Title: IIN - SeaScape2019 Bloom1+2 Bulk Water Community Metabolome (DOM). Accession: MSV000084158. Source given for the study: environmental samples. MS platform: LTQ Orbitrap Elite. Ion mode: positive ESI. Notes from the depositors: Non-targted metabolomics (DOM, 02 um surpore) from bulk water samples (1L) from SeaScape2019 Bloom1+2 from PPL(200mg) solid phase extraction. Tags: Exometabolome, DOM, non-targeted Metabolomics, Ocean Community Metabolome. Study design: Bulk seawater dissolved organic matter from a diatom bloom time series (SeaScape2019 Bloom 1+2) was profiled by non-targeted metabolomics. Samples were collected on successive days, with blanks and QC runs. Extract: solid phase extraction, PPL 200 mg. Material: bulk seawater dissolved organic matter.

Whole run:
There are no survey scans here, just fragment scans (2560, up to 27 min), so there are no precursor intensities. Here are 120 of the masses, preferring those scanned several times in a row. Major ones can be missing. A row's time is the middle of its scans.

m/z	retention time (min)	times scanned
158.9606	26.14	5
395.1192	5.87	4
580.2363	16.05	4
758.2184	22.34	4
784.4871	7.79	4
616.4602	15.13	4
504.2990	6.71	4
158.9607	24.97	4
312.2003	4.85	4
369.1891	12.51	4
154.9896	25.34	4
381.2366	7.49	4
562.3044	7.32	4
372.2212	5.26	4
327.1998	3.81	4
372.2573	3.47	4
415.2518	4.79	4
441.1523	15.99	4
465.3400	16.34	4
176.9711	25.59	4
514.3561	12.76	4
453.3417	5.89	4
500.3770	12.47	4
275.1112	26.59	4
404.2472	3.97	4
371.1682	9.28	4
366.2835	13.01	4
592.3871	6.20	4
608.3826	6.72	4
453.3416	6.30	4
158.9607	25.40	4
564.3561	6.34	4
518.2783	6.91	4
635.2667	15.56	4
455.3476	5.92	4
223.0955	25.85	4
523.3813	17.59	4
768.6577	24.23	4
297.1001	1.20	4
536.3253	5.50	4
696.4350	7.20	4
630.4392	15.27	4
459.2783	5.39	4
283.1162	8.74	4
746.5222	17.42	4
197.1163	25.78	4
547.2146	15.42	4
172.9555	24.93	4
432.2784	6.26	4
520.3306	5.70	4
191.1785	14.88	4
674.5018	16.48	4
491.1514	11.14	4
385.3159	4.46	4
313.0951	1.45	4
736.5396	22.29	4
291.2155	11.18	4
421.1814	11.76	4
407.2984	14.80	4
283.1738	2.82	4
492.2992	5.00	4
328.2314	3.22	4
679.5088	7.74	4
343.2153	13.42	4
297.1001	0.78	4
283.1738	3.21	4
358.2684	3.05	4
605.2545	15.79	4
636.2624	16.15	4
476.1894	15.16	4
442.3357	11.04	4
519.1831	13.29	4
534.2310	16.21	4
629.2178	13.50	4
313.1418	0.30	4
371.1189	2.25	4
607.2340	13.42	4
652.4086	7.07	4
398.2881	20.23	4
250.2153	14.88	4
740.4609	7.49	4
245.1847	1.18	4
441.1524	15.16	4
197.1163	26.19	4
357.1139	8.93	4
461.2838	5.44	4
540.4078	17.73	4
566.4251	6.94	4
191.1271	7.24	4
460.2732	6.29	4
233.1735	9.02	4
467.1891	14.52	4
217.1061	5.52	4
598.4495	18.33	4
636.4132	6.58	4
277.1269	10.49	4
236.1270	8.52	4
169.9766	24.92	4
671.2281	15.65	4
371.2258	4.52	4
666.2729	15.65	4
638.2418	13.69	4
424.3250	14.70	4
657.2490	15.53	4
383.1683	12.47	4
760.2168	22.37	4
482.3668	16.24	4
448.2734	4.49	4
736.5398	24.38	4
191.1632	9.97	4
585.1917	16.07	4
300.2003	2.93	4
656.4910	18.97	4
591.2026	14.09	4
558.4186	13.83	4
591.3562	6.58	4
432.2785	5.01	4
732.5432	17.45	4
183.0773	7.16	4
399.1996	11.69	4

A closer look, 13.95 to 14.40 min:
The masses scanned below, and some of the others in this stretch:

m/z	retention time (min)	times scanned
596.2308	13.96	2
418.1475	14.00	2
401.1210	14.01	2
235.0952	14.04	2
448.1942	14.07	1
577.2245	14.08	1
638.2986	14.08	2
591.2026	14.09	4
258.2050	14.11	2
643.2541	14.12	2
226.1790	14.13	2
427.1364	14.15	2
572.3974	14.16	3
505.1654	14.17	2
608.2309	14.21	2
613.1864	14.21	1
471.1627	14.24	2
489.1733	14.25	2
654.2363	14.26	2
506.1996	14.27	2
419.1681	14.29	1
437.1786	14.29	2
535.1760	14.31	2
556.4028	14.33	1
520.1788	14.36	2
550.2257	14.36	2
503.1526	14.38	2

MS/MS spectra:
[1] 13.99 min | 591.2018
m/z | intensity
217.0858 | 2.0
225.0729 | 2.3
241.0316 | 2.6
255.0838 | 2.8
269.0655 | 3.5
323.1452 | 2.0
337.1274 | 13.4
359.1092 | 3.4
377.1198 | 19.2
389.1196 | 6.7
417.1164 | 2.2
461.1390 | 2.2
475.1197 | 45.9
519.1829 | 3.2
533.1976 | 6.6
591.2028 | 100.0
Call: Likely formula C27H36O13 ([M+Na]+, ion C27H36NaO13+).
Assigned peaks: 591.2028: precursor | 533.1976: C25H34NaO11+ | 475.1197: C21H24NaO11+ | 461.1390: C21H26NaO10+ | 417.1164: C21H21O9+ | 389.1196: C18H22NaO8+ | 377.1198: C17H22NaO8+ | 359.1092: C17H20NaO7+ | 337.1274: C17H21O7+ | 323.1452: C15H24NaO6+ | 269.0655: C12H13O7+ | 255.0838: C10H16NaO6+ | 241.0316: C8H10NaO7+ | 225.0729: C9H14NaO5+ | 217.0858: C13H13O3+

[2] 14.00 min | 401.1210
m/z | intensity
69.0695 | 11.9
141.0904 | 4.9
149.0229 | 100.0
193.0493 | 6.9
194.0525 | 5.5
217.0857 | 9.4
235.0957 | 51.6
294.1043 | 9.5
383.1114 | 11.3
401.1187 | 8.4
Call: Likely formula C21H20O8 ([M+H]+, ion C21H21O8+).
Structure candidates for C21H20O8 [M+H]+, most likely first: CC(C)(COC(=O)c1ccc(C(=O)O)cc1)COC(=O)c1ccc(C(=O)O)cc1: 0.10 | CC(C)(COC(=O)c1ccccc1C(=O)O)COC(=O)c1ccccc1C(=O)O: 0.04 | none of these: 0.86
Assigned peaks: 401.1187: precursor | 383.1114: C21H19O7+ | 235.0957: C13H15O4+ | 217.0857: C13H13O3+ | 193.0493: C10H9O4+ | 149.0229: C8H5O3+ | 141.0904: C8H13O2+ | 69.0695: C5H9+

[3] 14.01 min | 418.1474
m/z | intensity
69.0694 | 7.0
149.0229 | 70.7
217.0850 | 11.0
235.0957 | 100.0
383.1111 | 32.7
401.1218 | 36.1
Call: Appears at about the same time as scan 2, and together they fit one molecule, C21H20O8, as [M+H]+ there and [M+NH4]+ here. So this ion is probably C21H24NO8+.
Structure candidates for C21H20O8 [M+NH4]+, most likely first: CC(C)(COC(=O)c1ccc(C(=O)O)cc1)COC(=O)c1ccc(C(=O)O)cc1: 0.17 | CC(C)(COC(=O)c1ccccc1C(=O)O)COC(=O)c1ccccc1C(=O)O: 0.07 | CC(C)(COC(=O)c1cccc(C(=O)O)c1)COC(=O)c1cccc(C(=O)O)c1: 0.07 | 4-[5-(4-carboxybenzoyl)oxypentoxycarbonyl]benzoic acid, O=C(O)c1ccc(C(=O)OCCCCCOC(=O)c2ccc(C(=O)O)cc2)cc1: 0.04 | none of these: 0.65
Assigned peaks: 401.1218: C21H21O8+ | 383.1111: C21H19O7+ | 235.0957: C13H15O4+ | 217.0850: C13H13O3+ | 149.0229: C8H5O3+ | 69.0694: C5H9+

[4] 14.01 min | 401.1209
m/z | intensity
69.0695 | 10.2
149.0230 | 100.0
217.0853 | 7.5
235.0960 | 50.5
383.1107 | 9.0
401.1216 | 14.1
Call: Likely formula C21H20O8 ([M+H]+, ion C21H21O8+).
Structure candidates for C21H20O8 [M+H]+, most likely first: CC(C)(COC(=O)c1ccc(C(=O)O)cc1)COC(=O)c1ccc(C(=O)O)cc1: 0.19 | CC(C)(COC(=O)c1ccccc1C(=O)O)COC(=O)c1ccccc1C(=O)O: 0.12 | CC(C)(COC(=O)c1cccc(C(=O)O)c1)COC(=O)c1cccc(C(=O)O)c1: 0.09 | 4-[5-(4-carboxybenzoyl)oxypentoxycarbonyl]benzoic acid, O=C(O)c1ccc(C(=O)OCCCCCOC(=O)c2ccc(C(=O)O)cc2)cc1: 0.05 | none of these: 0.55
Assigned peaks: 401.1216: precursor | 383.1107: C21H19O7+ | 235.0960: C13H15O4+ | 217.0853: C13H13O3+ | 149.0230: C8H5O3+ | 69.0695: C5H9+

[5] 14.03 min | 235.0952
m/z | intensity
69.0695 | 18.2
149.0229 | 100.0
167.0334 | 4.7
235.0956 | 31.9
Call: Ion formula C13H15O4+; adduct and structure open.
Structure candidates for C13H14O4 [M+H]+, most likely first: O=C1OCCCCCOC(=O)c2ccccc21: 0.09 | 4,4-dimethyl-3,5-dihydro-2,6-benzodioxonine-1,7-dione, CC1(C)COC(=O)c2ccccc2C(=O)OC1: 0.05 | CC1(C)COC(=O)c2cccc(c2)C(=O)OC1: 0.04 | none of these: 0.82
Assigned peaks: 235.0956: precursor | 167.0334: C8H7O4+ | 149.0229: C8H5O3+ | 69.0695: C5H9+

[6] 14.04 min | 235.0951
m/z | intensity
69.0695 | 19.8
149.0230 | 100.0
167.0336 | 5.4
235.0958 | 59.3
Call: Ion formula C13H15O4+; adduct and structure open.
Structure candidates for C13H14O4 [M+H]+, most likely first: O=C1OCCCCCOC(=O)c2ccccc21: 0.09 | 4,4-dimethyl-3,5-dihydro-2,6-benzodioxonine-1,7-dione, CC1(C)COC(=O)c2ccccc2C(=O)OC1: 0.05 | CC1(C)COC(=O)c2cccc(c2)C(=O)OC1: 0.04 | none of these: 0.82
Assigned peaks: 235.0958: precursor | 167.0336: C8H7O4+ | 149.0230: C8H5O3+ | 69.0695: C5H9+

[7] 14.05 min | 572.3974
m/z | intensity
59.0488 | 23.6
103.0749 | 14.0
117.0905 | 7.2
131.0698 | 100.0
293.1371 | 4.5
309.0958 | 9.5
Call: Likely formula C27H54O11 ([M+NH4]+, ion C27H58NO11+). Likely class: Organooxygen compounds.
Structure candidates for C27H54O11 [M+NH4]+, most likely first: CC(O)COC(C)COC(C)COC(C)COC(C)COC(C)COC(C)COC(C)COC(C)C(=O)O (in silico): 0.21 | CC(O)COC(C)COC(C)COC(C)C(=O)OC(C)COC(C)COC(C)COC(C)COC(C)CO: 0.06 | CC(O)COC(C)COC(C)COC(C)COC(C)COC(C)COC(C)COC(C)COCCC(=O)O: 0.04 | none of these: 0.69
Assigned peaks: 293.1371: C16H21O5+ | 131.0698: C6H11O3+ | 117.0905: C6H13O2+ | 103.0749: C5H11O2+ | 59.0488: C3H7O+

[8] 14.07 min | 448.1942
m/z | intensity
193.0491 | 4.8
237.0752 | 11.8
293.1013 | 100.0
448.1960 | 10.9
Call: Best ion formula, uncertain: C23H30NO8+.
Assigned peaks: 448.1960: precursor | 293.1013: C15H17O6+ | 237.0752: C12H13O5+ | 193.0491: C10H9O4+

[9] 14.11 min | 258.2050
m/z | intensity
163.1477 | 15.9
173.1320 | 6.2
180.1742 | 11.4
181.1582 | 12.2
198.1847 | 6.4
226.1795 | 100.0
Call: Likely formula C14H27NO3 ([M+H]+, ion C14H28NO3+). Likely class: Fatty Acyls.
Structure candidates for C14H27NO3 [M+H]+, most likely first: COC(=O)CCCCCCCCCCCC(N)=O (in silico): 0.09 | 14-amino-14-oxotetradecanoic acid, NC(=O)CCCCCCCCCCCCC(=O)O (in silico): 0.03 | none of these: 0.88
Assigned peaks: 226.1795: C13H24NO2+ | 198.1847: C12H24NO+ | 181.1582: C12H21O+ | 180.1742: C12H22N+ | 173.1320: C13H17+ | 163.1477: C12H19+

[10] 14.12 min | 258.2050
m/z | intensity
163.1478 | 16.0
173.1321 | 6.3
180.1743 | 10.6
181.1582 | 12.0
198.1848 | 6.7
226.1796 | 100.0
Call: Likely formula C14H27NO3 ([M+H]+, ion C14H28NO3+). Likely class: Fatty Acyls.
Structure candidates for C14H27NO3 [M+H]+, most likely first: COC(=O)CCCCCCCCCCCC(N)=O (in silico): 0.09 | 14-amino-14-oxotetradecanoic acid, NC(=O)CCCCCCCCCCCCC(=O)O (in silico): 0.03 | none of these: 0.88
Assigned peaks: 226.1796: C13H24NO2+ | 198.1848: C12H24NO+ | 181.1582: C12H21O+ | 180.1743: C12H22N+ | 173.1321: C13H17+ | 163.1478: C12H19+

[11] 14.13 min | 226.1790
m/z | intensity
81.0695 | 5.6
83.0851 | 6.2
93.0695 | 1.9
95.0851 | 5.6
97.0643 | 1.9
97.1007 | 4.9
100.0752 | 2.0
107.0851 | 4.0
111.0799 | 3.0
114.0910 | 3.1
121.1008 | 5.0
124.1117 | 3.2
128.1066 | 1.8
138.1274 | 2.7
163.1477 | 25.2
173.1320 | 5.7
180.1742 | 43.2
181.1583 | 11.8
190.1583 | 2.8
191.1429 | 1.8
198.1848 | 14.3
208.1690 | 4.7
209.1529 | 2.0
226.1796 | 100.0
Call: Ion formula C13H24NO2+; adduct and structure open.
Assigned peaks: 226.1796: precursor | 209.1529: C13H21O2+ | 208.1690: C13H22NO+ | 198.1848: C12H24NO+ | 191.1429: C13H19O+ | 190.1583: C13H20N+ | 181.1583: C12H21O+ | 180.1742: C12H22N+ | 173.1320: C13H17+ | 163.1477: C12H19+ | 138.1274: C9H16N+ | 128.1066: C7H14NO+ | 124.1117: C8H14N+ | 121.1008: C9H13+ | 114.0910: C6H12NO+ | 111.0799: C7H11O+ | 107.0851: C8H11+ | 100.0752: C5H10NO+ | 97.1007: C7H13+ | 97.0643: C6H9O+ | 95.0851: C7H11+ | 93.0695: C7H9+ | 83.0851: C6H11+ | 81.0695: C6H9+

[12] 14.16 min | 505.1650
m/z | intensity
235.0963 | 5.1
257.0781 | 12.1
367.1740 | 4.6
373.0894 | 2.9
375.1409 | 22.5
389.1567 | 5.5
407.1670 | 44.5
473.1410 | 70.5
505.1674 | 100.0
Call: Likely formula C23H30O11 ([M+Na]+, ion C23H30NaO11+).
Assigned peaks: 505.1674: precursor | 473.1410: C22H26NaO10+ | 407.1670: C19H28NaO8+ | 389.1567: C19H26NaO7+ | 375.1409: C18H24NaO7+ | 373.0894: C17H18NaO8+ | 367.1740: C19H27O7+ | 257.0781: C13H14NaO4+ | 235.0963: C13H15O4+

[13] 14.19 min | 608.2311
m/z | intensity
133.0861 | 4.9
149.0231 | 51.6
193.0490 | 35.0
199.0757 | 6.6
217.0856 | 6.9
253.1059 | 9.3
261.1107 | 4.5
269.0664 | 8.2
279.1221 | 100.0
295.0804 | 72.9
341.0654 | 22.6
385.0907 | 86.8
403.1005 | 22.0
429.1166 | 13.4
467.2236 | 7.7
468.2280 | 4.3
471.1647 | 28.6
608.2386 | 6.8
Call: Likely formula C29H34O13 ([M+NH4]+, ion C29H38NO13+).
Assigned peaks: 608.2386: precursor | 471.1647: C25H27O9+ | 429.1166: C22H21O9+ | 403.1005: C20H19O9+ | 385.0907: C20H17O8+ | 341.0654: C18H13O7+ | 295.0804: C14H15O7+ | 279.1221: C15H19O5+ | 261.1107: C15H17O4+ | 253.1059: C13H17O5+ | 217.0856: C13H13O3+ | 199.0757: C13H11O2+ | 193.0490: C10H9O4+ | 149.0231: C8H5O3+ | 133.0861: C6H13O3+

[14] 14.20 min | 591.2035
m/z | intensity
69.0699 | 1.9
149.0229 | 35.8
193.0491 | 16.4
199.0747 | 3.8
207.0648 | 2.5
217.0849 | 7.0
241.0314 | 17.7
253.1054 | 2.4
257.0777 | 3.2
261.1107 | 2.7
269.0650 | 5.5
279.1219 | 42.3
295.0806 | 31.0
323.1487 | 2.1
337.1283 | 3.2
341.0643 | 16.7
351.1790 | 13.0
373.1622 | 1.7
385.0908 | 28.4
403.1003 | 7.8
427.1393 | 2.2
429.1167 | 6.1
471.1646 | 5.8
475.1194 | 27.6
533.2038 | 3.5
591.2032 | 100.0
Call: Ion formula C29H35O13+; adduct and structure open. This ion alone may not settle the call.
Assigned peaks: 591.2032: precursor | 471.1646: C25H27O9+ | 429.1167: C22H21O9+ | 403.1003: C20H19O9+ | 385.0908: C20H17O8+ | 373.1622: C21H25O6+ | 351.1790: C19H27O6+ | 341.0643: C18H13O7+ | 337.1283: C17H21O7+ | 323.1487: C17H23O6+ | 295.0806: C14H15O7+ | 279.1219: C15H19O5+ | 269.0650: C12H13O7+ | 261.1107: C15H17O4+ | 253.1054: C13H17O5+ | 217.0849: C13H13O3+ | 207.0648: C11H11O4+ | 199.0747: C13H11O2+ | 193.0491: C10H9O4+ | 149.0229: C8H5O3+ | 69.0699: C5H9+

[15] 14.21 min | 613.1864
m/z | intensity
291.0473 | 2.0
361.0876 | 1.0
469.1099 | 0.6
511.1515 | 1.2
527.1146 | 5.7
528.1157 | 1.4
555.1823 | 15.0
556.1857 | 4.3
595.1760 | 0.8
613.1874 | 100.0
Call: Appears at about the same time as scan 13, and together they fit one molecule, C29H34O13, as [M+NH4]+ there and [M+Na]+ here. That would make the ion C29H34NaO13+.
Assigned peaks: 613.1874: precursor | 595.1760: C29H32NaO12+ | 555.1823: C27H32NaO11+ | 527.1146: C24H24NaO12+ | 361.0876: C16H18NaO8+ | 291.0473: C12H12NaO7+

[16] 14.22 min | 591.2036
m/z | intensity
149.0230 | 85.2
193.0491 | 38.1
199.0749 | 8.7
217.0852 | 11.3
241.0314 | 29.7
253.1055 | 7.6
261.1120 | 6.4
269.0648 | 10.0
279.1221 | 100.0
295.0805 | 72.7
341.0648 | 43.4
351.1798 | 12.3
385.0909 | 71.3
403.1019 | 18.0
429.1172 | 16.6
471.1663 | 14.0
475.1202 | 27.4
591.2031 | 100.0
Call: Ion formula C29H35O13+; adduct and structure open. This ion alone may not settle the call.
Assigned peaks: 591.2031: precursor | 429.1172: C22H21O9+ | 403.1019: C20H19O9+ | 385.0909: C20H17O8+ | 351.1798: C19H27O6+ | 341.0648: C18H13O7+ | 295.0805: C14H15O7+ | 279.1221: C15H19O5+ | 269.0648: C12H13O7+ | 261.1120: C15H17O4+ | 253.1055: C13H17O5+ | 217.0852: C13H13O3+ | 199.0749: C13H11O2+ | 193.0491: C10H9O4+ | 149.0230: C8H5O3+

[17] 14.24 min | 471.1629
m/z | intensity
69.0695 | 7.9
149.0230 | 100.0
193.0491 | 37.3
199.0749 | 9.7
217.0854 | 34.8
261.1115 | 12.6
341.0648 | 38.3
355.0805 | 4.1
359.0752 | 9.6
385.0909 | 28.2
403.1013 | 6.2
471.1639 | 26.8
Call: Best ion formula, uncertain: C25H27O9+. This ion alone may not settle the call.
Assigned peaks: 471.1639: precursor | 403.1013: C20H19O9+ | 385.0909: C20H17O8+ | 359.0752: C18H15O8+ | 355.0805: C19H15O7+ | 341.0648: C18H13O7+ | 261.1115: C15H17O4+ | 217.0854: C13H13O3+ | 199.0749: C13H11O2+ | 193.0491: C10H9O4+ | 149.0230: C8H5O3+ | 69.0695: C5H9+

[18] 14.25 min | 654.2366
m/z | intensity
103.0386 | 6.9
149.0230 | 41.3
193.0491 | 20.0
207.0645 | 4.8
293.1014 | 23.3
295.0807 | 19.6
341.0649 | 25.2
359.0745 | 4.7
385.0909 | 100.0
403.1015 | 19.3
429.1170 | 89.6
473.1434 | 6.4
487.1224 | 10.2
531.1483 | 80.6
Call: Likely formula C30H36O15 ([M+NH4]+, ion C30H40NO15+).
Assigned peaks: 473.1434: C24H25O10+ | 429.1170: C22H21O9+ | 403.1015: C20H19O9+ | 385.0909: C20H17O8+ | 359.0745: C18H15O8+ | 341.0649: C18H13O7+ | 295.0807: C14H15O7+ | 293.1014: C15H17O6+ | 207.0645: C11H11O4+ | 193.0491: C10H9O4+ | 149.0230: C8H5O3+ | 103.0386: C4H7O3+

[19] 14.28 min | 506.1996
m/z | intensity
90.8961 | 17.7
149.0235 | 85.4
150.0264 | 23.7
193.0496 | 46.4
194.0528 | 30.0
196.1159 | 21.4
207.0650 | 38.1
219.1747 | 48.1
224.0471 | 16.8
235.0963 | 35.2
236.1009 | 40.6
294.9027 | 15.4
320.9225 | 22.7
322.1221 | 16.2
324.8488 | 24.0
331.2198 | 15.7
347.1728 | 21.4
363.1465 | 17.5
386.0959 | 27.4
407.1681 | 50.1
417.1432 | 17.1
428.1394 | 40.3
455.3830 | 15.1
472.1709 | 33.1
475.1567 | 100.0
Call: Ion formula C25H32NO10+; adduct and structure open. This scan alone may not settle the call.

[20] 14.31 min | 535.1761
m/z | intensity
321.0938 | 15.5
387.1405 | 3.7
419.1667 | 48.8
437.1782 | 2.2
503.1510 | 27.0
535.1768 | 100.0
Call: Likely formula C24H32O12 ([M+Na]+, ion C24H32NaO12+).
Assigned peaks: 535.1768: precursor | 503.1510: C23H28NaO11+ | 419.1667: C20H28NaO8+ | 387.1405: C19H24NaO7+ | 321.0938: C14H18NaO7+

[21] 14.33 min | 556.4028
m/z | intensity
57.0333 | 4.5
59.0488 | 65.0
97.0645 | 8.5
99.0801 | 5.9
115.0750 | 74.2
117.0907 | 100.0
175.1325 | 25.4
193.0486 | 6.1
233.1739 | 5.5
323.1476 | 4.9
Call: Likely formula C27H54O10 ([M+NH4]+, ion C27H58NO10+). Likely class: Organooxygen compounds.
Structure candidates for C27H54O10 [M+NH4]+, most likely first: CC(O)COC(C)COC(C)COC(C)COC(C)COC(C)COC(C)COC(C)COCC1CO1 (in silico): 0.11 | CC(CO)OCC(C)OCC(C)OCC(C)OCC(C)OCC(C)OCC(C)OCC(C)OCC1CO1 (in silico): 0.03 | none of these: 0.86
Assigned peaks: 233.1739: C12H25O4+ | 193.0486: C10H9O4+ | 175.1325: C9H19O3+ | 117.0907: C6H13O2+ | 115.0750: C6H11O2+ | 99.0801: C6H11O+ | 97.0645: C6H9O+ | 59.0488: C3H7O+ | 57.0333: C3H5O+

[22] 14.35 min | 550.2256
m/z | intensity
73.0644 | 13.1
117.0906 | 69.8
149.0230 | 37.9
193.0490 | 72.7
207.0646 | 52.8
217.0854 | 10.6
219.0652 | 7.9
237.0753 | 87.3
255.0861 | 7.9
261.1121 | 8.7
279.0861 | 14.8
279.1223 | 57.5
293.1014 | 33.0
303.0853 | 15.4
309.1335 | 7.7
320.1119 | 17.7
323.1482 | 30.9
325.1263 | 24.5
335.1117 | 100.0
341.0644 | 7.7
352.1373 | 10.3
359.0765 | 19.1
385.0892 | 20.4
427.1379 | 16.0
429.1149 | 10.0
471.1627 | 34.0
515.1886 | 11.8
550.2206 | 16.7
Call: Best ion formula, uncertain: C27H36NO11+.
Assigned peaks: 550.2206: precursor | 515.1886: C27H31O10+ | 471.1627: C25H27O9+ | 352.1373: C17H22NO7+ | 335.1117: C17H19O7+ | 325.1263: C16H21O7+ | 323.1482: C17H23O6+ | 320.1119: C16H18NO6+ | 303.0853: C16H15O6+ | 293.1014: C15H17O6+ | 279.1223: C15H19O5+ | 279.0861: C14H15O6+ | 261.1121: C15H17O4+ | 255.0861: C12H15O6+ | 237.0753: C12H13O5+ | 219.0652: C12H11O4+ | 217.0854: C13H13O3+ | 207.0646: C11H11O4+ | 193.0490: C10H9O4+ | 149.0230: C8H5O3+ | 117.0906: C6H13O2+ | 73.0644: C4H9O+

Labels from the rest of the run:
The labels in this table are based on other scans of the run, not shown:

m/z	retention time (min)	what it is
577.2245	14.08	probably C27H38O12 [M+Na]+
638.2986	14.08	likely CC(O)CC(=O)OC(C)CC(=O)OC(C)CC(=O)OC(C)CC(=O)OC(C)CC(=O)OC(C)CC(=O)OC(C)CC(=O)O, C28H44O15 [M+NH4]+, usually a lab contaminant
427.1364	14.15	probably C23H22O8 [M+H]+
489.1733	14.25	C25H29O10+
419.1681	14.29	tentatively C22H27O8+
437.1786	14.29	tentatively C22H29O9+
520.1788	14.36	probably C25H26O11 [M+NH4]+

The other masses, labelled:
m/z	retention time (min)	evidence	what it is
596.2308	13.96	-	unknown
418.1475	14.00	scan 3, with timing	probably [M+NH4]+ of the molecule that gives 401.1210 (C21H20O8)
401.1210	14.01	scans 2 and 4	probably C21H20O8 [M+H]+
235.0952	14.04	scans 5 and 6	C13H15O4+
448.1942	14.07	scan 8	tentatively C23H30NO8+
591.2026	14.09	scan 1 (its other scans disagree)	probably C27H36O13 [M+Na]+
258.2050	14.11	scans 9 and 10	probably C14H27NO3 [M+H]+
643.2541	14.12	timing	probably [M+Na]+ of the molecule that gives 638.2986 (C28H44O15), usually a lab contaminant
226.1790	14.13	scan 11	C13H24NO2+
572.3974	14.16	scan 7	probably C27H54O11 [M+NH4]+
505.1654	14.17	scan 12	probably C23H30O11 [M+Na]+
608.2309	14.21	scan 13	probably C29H34O13 [M+NH4]+
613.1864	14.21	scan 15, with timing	probably [M+Na]+ of the molecule that gives 608.2309 (C29H34O13)
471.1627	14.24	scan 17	tentatively C25H27O9+
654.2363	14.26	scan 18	probably C30H36O15 [M+NH4]+
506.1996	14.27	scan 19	probably C25H32NO10+
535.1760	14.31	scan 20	probably C24H32O12 [M+Na]+
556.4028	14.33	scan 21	probably C27H54O10 [M+NH4]+
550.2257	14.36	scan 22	tentatively C27H36NO11+
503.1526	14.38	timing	probably [M+H]+ of the molecule that gives 520.1788 (C25H26O11)

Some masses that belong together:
- At 14.01 min, 2 masses probably come from one molecule, C21H20O8: 401.1210 [M+H]+ and 418.1475 [M+NH4]+.
- At 14.08 min, 2 masses probably come from one molecule, likely CC(O)CC(=O)OC(C)CC(=O)OC(C)CC(=O)OC(C)CC(=O)OC(C)CC(=O)OC(C)CC(=O)OC(C)CC(=O)O (C28H44O15), usually a lab contaminant: 638.2986 [M+NH4]+ and 643.2541 [M+Na]+.
- At 14.21 min, 2 masses probably come from one molecule, C29H34O13: 608.2309 [M+NH4]+ and 613.1864 [M+Na]+.
- At 14.36 min, 2 masses probably come from one molecule, C25H26O11: 520.1788 [M+NH4]+ and 503.1526 [M+H]+.